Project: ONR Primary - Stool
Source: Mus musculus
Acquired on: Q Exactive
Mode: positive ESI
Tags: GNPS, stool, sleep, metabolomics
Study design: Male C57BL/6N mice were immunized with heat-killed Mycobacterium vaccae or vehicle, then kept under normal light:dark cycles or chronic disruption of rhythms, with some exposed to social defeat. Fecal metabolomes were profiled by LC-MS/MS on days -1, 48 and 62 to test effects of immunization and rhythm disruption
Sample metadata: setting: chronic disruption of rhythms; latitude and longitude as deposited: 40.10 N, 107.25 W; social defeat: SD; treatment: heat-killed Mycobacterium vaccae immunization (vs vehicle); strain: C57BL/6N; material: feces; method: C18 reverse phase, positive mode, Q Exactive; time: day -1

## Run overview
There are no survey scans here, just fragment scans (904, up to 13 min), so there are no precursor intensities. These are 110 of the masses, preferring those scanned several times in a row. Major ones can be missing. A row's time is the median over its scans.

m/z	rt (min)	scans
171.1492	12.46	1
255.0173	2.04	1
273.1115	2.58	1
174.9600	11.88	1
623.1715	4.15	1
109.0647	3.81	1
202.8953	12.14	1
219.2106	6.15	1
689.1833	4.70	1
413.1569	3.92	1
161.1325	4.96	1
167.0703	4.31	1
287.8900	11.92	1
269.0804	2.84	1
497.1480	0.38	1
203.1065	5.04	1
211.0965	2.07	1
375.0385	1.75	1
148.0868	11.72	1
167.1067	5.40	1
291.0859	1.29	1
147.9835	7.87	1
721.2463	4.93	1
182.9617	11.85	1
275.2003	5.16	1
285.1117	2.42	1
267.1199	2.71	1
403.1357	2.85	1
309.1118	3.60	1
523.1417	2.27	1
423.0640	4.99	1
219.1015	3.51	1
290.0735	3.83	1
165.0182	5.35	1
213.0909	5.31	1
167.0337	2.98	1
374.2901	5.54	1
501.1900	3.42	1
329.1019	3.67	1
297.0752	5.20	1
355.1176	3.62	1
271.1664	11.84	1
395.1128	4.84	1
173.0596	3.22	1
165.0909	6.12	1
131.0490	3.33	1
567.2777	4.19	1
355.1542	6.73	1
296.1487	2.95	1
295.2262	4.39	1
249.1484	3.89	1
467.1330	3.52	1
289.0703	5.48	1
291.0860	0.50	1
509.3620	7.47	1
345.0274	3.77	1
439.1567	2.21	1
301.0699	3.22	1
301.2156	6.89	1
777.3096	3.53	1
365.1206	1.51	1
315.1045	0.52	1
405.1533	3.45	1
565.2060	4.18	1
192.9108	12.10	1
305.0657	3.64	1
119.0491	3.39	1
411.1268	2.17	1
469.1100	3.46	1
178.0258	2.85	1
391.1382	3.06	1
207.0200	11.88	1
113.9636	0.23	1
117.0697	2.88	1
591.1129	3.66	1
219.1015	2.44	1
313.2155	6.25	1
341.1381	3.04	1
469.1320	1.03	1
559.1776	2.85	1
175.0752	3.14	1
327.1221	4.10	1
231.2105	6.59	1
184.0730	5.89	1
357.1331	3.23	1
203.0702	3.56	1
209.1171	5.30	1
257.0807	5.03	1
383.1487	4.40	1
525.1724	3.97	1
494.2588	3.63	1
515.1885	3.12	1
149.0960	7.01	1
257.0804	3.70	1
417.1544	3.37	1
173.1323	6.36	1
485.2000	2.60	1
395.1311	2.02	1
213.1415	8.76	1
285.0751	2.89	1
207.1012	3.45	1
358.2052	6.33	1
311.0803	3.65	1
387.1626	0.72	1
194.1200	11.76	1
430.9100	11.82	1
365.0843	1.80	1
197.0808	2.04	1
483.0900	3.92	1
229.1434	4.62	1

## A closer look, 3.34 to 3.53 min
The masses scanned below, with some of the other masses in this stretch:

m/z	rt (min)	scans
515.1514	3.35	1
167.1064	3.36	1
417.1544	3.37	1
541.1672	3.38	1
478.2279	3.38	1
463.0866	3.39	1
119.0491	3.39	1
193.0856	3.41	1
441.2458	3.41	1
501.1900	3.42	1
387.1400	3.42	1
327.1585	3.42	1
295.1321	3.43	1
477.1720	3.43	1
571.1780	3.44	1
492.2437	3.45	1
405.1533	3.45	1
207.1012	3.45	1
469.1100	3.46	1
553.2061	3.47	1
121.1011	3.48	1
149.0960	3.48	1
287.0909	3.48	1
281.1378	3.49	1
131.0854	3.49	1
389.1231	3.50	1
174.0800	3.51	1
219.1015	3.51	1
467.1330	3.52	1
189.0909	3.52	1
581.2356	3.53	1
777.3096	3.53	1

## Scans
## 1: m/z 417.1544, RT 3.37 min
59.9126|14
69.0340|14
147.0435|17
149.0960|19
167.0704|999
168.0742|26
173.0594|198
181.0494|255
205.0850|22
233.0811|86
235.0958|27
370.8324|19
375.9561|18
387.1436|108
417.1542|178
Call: The ion is C22H25O8+. Likely class: Furanoid lignans.
Ranked candidates for C22H26O9 [M+H-H2O]+: Ciwujiatone, COc1cc(C(=O)C2COC(c3cc(OC)c(O)c(OC)c3)C2CO)cc(OC)c1O (34%); something else (66%)
Peak formulas, by exact mass: 417.1542 = precursor; 387.1436 = C21H23O7+ loss of CH2O; 233.0811 = C13H13O4+ loss of C9H12O4; 181.0494 = C9H9O4+; 173.0594 = C11H9O2+; 167.0704 = C9H11O3+

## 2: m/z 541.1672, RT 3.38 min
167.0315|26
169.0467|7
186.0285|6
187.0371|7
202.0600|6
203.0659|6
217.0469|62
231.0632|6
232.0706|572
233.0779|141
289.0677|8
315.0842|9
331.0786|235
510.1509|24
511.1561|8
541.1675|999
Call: Tentatively COc1cc(C=CCO)cc(OC)c1OC1OC(COC(=O)C=Cc2ccc(O)cc2)C(O)C(O)C1O or a related isomer (C26H30O11, [M+Na]+).
Peak formulas, by exact mass: 541.1675 = precursor; 331.0786 = C15H16NaO7+; 233.0779 = C11H14NaO4+; 232.0706 = C11H13NaO4+•; 217.0469 = C10H10NaO4+; 167.0315 = C6H8NaO4+

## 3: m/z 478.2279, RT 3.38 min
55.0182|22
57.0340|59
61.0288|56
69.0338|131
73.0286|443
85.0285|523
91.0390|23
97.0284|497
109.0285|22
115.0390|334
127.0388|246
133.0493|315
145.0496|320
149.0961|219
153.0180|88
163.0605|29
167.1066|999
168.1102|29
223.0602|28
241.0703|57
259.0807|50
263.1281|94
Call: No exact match. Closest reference: jasminoside R, CC1=C(C(=O)OC2OC(COC3OC(CO)C(O)C(O)C3O)C(O)C(O)C2O)C(C)(C)CC=C1 ([M+NH4]+ 508.2389), shifted by -30.0106 (-CH2O). Formula C21H32O11, [M+NH4]+. The formula is firmer than the structure.
Peak formulas, by exact mass: 259.0807 = C11H15O7+; 241.0703 = C11H13O6+; 223.0602 = C11H11O5+; 167.1066 = C10H15O2+; 163.0605 = C6H11O5+; 149.0961 = C10H13O+; 145.0496 = C6H9O4+; 133.0493 = C5H9O4+; 127.0388 = C6H7O3+; 115.0390 = C5H7O3+; 109.0285 = C6H5O2+; 97.0284 = C5H5O2+; 91.0390 = C3H7O3+; 85.0285 = C4H5O2+; 73.0286 = C3H5O2+; 69.0338 = C4H5O+; 61.0288 = C2H5O2+; 57.0340 = C3H5O+; 55.0182 = C3H3O+

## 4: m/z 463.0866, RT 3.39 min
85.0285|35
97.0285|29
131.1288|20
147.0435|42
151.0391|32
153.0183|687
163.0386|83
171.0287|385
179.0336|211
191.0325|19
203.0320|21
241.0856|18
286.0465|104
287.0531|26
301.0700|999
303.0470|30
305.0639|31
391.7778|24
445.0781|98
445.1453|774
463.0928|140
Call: Tentative composition C21H19O12+. Likely class: Flavonoids.
Peak formulas, by exact mass: 301.0700 = C16H13O6+ loss of C5H6O6; 286.0465 = C15H10O6+•; 179.0336 = C9H7O4+; 171.0287 = C7H7O5+; 163.0386 = C9H7O3+; 153.0183 = C7H5O4+; 147.0435 = C9H7O2+

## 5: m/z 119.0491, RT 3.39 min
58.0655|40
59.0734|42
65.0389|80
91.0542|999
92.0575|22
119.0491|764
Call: The ion is C8H7O+.
Peak formulas, by exact mass: 119.0491 = precursor; 91.0542 = C7H7+ loss of CO; 65.0389 = C5H5+ loss of C3H2O

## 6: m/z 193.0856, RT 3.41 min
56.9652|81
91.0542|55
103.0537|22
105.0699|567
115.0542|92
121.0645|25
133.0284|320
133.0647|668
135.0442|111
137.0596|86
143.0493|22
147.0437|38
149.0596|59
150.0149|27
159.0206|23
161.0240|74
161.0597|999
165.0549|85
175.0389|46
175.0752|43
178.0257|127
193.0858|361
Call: The ion is C11H13O3+. Likely class: Phenols.
Peak formulas, by exact mass: 193.0858 = precursor; 175.0752 = C11H11O2+ loss of H2O; 165.0549 = C9H9O3+ loss of C2H4; 161.0597 = C10H9O2+ loss of CH4O; 149.0596 = C9H9O2+ loss of C2H4O; 137.0596 = C8H9O2+ loss of C3H4O; 135.0442 = C8H7O2+ loss of C3H6O; 133.0647 = C9H9O+ loss of C2H4O2; 133.0284 = C8H5O2+ loss of C3H8O; 115.0542 = C9H7+ loss of C2H6O3; 105.0699 = C8H9+ loss of C3H4O3; 91.0542 = C7H7+ loss of C4H6O3

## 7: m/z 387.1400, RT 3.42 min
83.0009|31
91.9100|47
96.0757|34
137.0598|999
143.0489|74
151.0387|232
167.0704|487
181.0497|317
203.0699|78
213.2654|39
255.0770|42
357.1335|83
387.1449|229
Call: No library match. Candidate ion formulas, none certain: C19H24NaO7+ 0.11. By mass alone: 167.0704 C9H11O3+, 137.0598 C8H9O2+.

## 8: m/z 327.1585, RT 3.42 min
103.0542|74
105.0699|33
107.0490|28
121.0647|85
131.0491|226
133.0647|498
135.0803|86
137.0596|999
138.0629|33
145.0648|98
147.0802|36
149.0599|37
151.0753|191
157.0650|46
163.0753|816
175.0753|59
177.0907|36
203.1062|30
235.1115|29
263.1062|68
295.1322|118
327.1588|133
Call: The ion is C20H23O4+.
Peak formulas, by exact mass: 327.1588 = precursor; 295.1322 = C19H19O3+ loss of CH4O; 263.1062 = C18H15O2+; 175.0753 = C11H11O2+ loss of C9H12O2; 163.0753 = C10H11O2+ loss of C10H12O2; 157.0650 = C11H9O+ loss of C9H14O3; 151.0753 = C9H11O2+ loss of C11H12O2; 145.0648 = C10H9O+ loss of C10H14O3; 137.0596 = C8H9O2+ loss of C12H14O2; 135.0803 = C9H11O+ loss of C11H12O3; 133.0647 = C9H9O+ loss of C11H14O3; 131.0491 = C9H7O+ loss of C11H16O3; 121.0647 = C8H9O+; 103.0542 = C8H7+

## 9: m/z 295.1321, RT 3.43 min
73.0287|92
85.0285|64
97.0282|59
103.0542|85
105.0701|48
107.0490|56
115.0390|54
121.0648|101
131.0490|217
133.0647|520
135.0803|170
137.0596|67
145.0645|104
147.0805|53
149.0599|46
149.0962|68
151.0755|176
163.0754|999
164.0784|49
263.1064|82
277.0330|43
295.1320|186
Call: The ion is C19H19O3+.
Peak formulas, by exact mass: 295.1320 = precursor; 263.1064 = C18H15O2+ loss of CH4O; 163.0754 = C10H11O2+ loss of C9H8O; 151.0755 = C9H11O2+ loss of C10H8O; 149.0962 = C10H13O+ loss of C9H6O2; 149.0599 = C9H9O2+ loss of C10H10O; 147.0805 = C10H11O+ loss of C9H8O2; 145.0645 = C10H9O+ loss of C9H10O2; 137.0596 = C8H9O2+ loss of C11H10O; 135.0803 = C9H11O+ loss of C10H8O2; 133.0647 = C9H9O+ loss of C10H10O2; 131.0490 = C9H7O+ loss of C10H12O2; 121.0648 = C8H9O+ loss of C11H10O2; 115.0390 = C5H7O3+ loss of C14H12; 107.0490 = C7H7O+ loss of C12H12O2; 105.0701 = C8H9+ loss of C11H10O3; 103.0542 = C8H7+ loss of C11H12O3; 97.0282 = C5H5O2+ loss of C14H14O; 85.0285 = C4H5O2+; 73.0287 = C3H5O2+

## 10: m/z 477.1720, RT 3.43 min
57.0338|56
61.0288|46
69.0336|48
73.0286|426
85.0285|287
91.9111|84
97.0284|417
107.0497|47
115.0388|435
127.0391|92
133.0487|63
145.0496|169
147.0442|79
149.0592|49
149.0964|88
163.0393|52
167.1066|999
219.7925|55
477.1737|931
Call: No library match. Candidate ion formulas, none certain: C17H34O13P+ 0.33; C19H29N2O12+ 0.26; C22H30NaO10+ 0.25. By mass alone: 149.0964 C10H13O+, 145.0496 C6H9O4+, 127.0391 C6H7O3+, 115.0388 C5H7O3+, 97.0284 C5H5O2+, 85.0285 C4H5O2+, 73.0286 C3H5O2+, 57.0338 C3H5O+.

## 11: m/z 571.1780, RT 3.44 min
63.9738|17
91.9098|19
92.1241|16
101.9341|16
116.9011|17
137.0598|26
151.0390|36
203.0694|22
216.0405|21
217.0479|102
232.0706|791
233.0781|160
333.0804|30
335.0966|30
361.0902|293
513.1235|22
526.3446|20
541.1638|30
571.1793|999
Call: Likely formula C27H32O12 ([M+Na]+, ion C27H32NaO12+). Likely class: Organooxygen compounds.
Ranked candidates for C27H32O12 [M+Na]+: COc1cc(C=CC(=O)OCC2OC(Oc3c(OC)cc(C=CCO)cc3OC)C(O)C(O)C2O)ccc1O (in silico) (12%); something else (88%)
Peak formulas, by exact mass: 571.1793 = precursor; 361.0902 = C16H18NaO8+; 233.0781 = C11H14NaO4+; 232.0706 = C11H13NaO4+•; 217.0479 = C10H10NaO4+; 151.0390 = C8H7O3+

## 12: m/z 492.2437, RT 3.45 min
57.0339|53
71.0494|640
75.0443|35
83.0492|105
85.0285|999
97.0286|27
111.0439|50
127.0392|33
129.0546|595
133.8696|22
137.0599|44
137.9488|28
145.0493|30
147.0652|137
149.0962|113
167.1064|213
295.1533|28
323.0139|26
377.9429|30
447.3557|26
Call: Likely formula C22H34O11 ([M+NH4]+, ion C22H38NO11+). Likely class: Organooxygen compounds.
Peak formulas, by exact mass: 167.1064 = C10H15O2+; 149.0962 = C10H13O+; 147.0652 = C6H11O4+; 137.0599 = C8H9O2+; 129.0546 = C6H9O3+; 111.0439 = C6H7O2+; 85.0285 = C4H5O2+; 83.0492 = C5H7O+; 71.0494 = C4H7O+; 57.0339 = C3H5O+

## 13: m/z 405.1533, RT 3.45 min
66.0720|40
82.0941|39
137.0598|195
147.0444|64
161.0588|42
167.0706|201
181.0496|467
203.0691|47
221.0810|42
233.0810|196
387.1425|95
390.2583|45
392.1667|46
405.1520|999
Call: Likely formula C21H24O8 ([M+H]+, ion C21H25O8+).
Ranked candidates for C21H24O8 [M+H]+: COc1cc(C2OCC(C(=O)c3cc(OC)c(O)c(OC)c3)C2CO)ccc1O (46%); something else (54%)
Peak formulas, by exact mass: 405.1520 = precursor; 387.1425 = C21H23O7+ loss of H2O; 233.0810 = C13H13O4+ loss of C8H12O4; 221.0810 = C12H13O4+ loss of C9H12O4; 181.0496 = C9H9O4+; 167.0706 = C9H11O3+; 161.0588 = C10H9O2+; 147.0444 = C9H7O2+; 137.0598 = C8H9O2+

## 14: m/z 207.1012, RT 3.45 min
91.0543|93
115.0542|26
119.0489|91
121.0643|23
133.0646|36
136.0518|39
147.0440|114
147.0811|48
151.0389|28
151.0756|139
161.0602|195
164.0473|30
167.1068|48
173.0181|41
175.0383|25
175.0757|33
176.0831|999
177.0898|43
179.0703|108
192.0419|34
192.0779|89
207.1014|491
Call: The ion is C12H15O3+.
Peak formulas, by exact mass: 207.1014 = precursor; 179.0703 = C10H11O3+ loss of C2H4; 176.0831 = C11H12O2+•; 161.0602 = C10H9O2+ loss of C2H6O; 151.0756 = C9H11O2+ loss of C3H4O; 147.0811 = C10H11O+ loss of C2H4O2; 147.0440 = C9H7O2+ loss of C3H8O; 119.0489 = C8H7O+ loss of C4H8O2; 91.0543 = C7H7+ loss of C5H8O3

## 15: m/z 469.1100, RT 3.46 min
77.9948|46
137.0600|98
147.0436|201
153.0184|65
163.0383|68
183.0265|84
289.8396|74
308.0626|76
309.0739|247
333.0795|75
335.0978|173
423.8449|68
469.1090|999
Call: Likely formula C22H22O10 ([M+Na]+, ion C22H22NaO10+).
Peak formulas, by exact mass: 469.1090 = precursor; 309.0739 = C16H14NaO5+ loss of C6H8O5; 183.0265 = C6H8NaO5+; 163.0383 = C9H7O3+; 153.0184 = C7H5O4+; 147.0436 = C9H7O2+; 137.0600 = C8H9O2+

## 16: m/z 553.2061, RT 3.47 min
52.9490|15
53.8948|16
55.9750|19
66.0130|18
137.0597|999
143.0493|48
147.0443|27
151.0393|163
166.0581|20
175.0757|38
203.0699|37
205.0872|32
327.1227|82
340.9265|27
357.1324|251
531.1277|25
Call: Tentative composition C30H33O10+.
Peak formulas, by exact mass: 357.1324 = C20H21O6+ loss of C10H12O4; 327.1227 = C19H19O5+; 151.0393 = C8H7O3+; 143.0493 = C10H7O+; 137.0597 = C8H9O2+

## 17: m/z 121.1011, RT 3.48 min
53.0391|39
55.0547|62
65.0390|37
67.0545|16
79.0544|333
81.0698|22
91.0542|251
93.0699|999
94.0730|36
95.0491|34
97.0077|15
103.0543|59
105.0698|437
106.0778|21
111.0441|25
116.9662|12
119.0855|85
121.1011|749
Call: The ion is C9H13+.
Peak formulas, by exact mass: 121.1011 = precursor; 105.0698 = C8H9+ loss of CH4; 93.0699 = C7H9+ loss of C2H4; 91.0542 = C7H7+ loss of C2H6; 79.0544 = C6H7+ loss of C3H6; 55.0547 = C4H7+ loss of C5H6

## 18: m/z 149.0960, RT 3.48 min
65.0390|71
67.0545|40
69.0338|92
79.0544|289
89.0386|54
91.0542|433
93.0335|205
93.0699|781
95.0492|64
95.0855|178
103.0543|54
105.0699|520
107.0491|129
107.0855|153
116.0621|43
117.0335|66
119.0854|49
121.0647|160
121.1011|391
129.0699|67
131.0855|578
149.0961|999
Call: The ion is C10H13O+.
Peak formulas, by exact mass: 149.0961 = precursor; 131.0855 = C10H11+ loss of H2O; 121.1011 = C9H13+ loss of CO; 121.0647 = C8H9O+ loss of C2H4; 119.0854 = C9H11+ loss of CH2O; 107.0855 = C8H11+ loss of C2H2O; 107.0491 = C7H7O+ loss of C3H6; 105.0699 = C8H9+ loss of C2H4O; 103.0543 = C8H7+ loss of C2H6O; 95.0855 = C7H11+ loss of C3H2O; 95.0492 = C6H7O+ loss of C4H6; 93.0699 = C7H9+ loss of C3H4O; 93.0335 = C6H5O+ loss of C4H8; 91.0542 = C7H7+ loss of C3H6O; 89.0386 = C7H5+ loss of C3H8O; 79.0544 = C6H7+ loss of C4H6O; 69.0338 = C4H5O+ loss of C6H8; 67.0545 = C5H7+ loss of C5H6O; 65.0390 = C5H5+ loss of C5H8O

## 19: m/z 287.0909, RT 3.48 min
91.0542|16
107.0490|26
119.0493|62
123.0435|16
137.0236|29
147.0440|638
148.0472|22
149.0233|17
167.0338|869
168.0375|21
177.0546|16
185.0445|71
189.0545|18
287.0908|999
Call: Sakuranetin, C16H14O5, [M+H]+, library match (level 2). SMILES COc1cc(O)c2c(c1)OC(c1ccc(O)cc1)CC2=O. (Flavonoids).
Peak formulas, by exact mass: 287.0908 = precursor; 189.0545 = C11H9O3+ loss of C5H6O2; 167.0338 = C8H7O4+ loss of C8H8O; 147.0440 = C9H7O2+ loss of C7H8O3; 123.0435 = C7H7O2+ loss of C9H8O3; 119.0493 = C8H7O+ loss of C8H8O4; 91.0542 = C7H7+ benzyl/tropylium

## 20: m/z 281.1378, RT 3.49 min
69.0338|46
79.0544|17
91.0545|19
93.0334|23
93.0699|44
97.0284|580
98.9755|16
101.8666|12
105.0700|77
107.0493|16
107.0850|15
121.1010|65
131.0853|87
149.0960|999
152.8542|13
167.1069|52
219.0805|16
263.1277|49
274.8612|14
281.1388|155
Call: The ion is C15H21O5+.
Peak formulas, by exact mass: 281.1388 = precursor; 263.1277 = C15H19O4+ loss of H2O; 167.1069 = C10H15O2+ loss of C5H6O3; 149.0960 = C10H13O+ loss of C5H8O4; 131.0853 = C10H11+ loss of C5H10O5; 121.1010 = C9H13+ loss of C6H8O5; 105.0700 = C8H9+ loss of C7H12O5; 97.0284 = C5H5O2+ loss of C10H16O3; 93.0699 = C7H9+ loss of C8H12O5; 69.0338 = C4H5O+

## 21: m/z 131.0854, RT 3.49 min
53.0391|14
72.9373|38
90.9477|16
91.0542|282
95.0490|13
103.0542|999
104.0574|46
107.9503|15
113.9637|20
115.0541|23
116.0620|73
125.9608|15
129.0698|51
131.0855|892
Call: The ion is C10H11+.
Peak formulas, by exact mass: 131.0855 = precursor; 103.0542 = C8H7+ loss of C2H4; 91.0542 = C7H7+ loss of C3H4

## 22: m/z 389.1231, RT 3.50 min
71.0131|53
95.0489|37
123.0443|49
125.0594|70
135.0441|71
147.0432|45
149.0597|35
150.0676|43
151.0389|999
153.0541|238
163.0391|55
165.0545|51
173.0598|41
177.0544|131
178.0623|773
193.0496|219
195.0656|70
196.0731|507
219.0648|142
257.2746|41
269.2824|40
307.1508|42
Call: Likely formula C20H20O8 ([M+H]+, ion C20H21O8+).
Ranked candidates for C20H20O8 [M+H]+: COc1cc(C2Oc3cc(C=CC=O)cc(OC)c3OC2CO)cc(O)c1O (27%); something else (73%)
Peak formulas, by exact mass: 219.0648 = C12H11O4+ loss of C8H10O4; 196.0731 = C10H12O4+•; 195.0656 = C10H11O4+ loss of C10H10O4; 193.0496 = C10H9O4+ loss of C10H12O4; 178.0623 = C10H10O3+•; 177.0544 = C10H9O3+; 173.0598 = C11H9O2+; 165.0545 = C9H9O3+; 163.0391 = C9H7O3+; 153.0541 = C8H9O3+; 151.0389 = C8H7O3+; 147.0432 = C9H7O2+; 135.0441 = C8H7O2+; 125.0594 = C7H9O2+; 123.0443 = C7H7O2+; 71.0131 = C3H3O2+

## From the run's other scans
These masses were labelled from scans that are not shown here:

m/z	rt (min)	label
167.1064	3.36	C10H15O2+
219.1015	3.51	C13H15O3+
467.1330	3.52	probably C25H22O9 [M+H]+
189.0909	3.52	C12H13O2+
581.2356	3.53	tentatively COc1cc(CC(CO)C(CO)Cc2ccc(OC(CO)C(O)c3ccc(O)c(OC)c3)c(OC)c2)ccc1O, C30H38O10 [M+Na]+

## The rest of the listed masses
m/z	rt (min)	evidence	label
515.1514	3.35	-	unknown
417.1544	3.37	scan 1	C22H25O8+
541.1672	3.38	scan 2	tentatively COc1cc(C=CCO)cc(OC)c1OC1OC(COC(=O)C=Cc2ccc(O)cc2)C(O)C(O)C1O or an isomer, C26H30O11 [M+Na]+
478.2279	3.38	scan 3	probably C21H32O11 [M+NH4]+
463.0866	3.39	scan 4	tentatively C21H19O12+
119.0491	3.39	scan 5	C8H7O+
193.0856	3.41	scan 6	C11H13O3+
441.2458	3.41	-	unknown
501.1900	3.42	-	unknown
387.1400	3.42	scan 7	unknown
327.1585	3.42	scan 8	C20H23O4+
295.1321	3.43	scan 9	C19H19O3+
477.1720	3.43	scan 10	unknown
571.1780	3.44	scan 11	probably C27H32O12 [M+Na]+
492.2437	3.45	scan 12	probably C22H34O11 [M+NH4]+
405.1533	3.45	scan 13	probably C21H24O8 [M+H]+
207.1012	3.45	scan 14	C12H15O3+
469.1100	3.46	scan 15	probably C22H22O10 [M+Na]+
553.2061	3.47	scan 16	tentatively C30H33O10+
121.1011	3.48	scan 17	C9H13+
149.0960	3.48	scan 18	C10H13O+
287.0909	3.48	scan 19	putatively Sakuranetin, C16H14O5 [M+H]+
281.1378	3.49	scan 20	C15H21O5+
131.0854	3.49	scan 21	C10H11+
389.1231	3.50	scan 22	probably C20H20O8 [M+H]+
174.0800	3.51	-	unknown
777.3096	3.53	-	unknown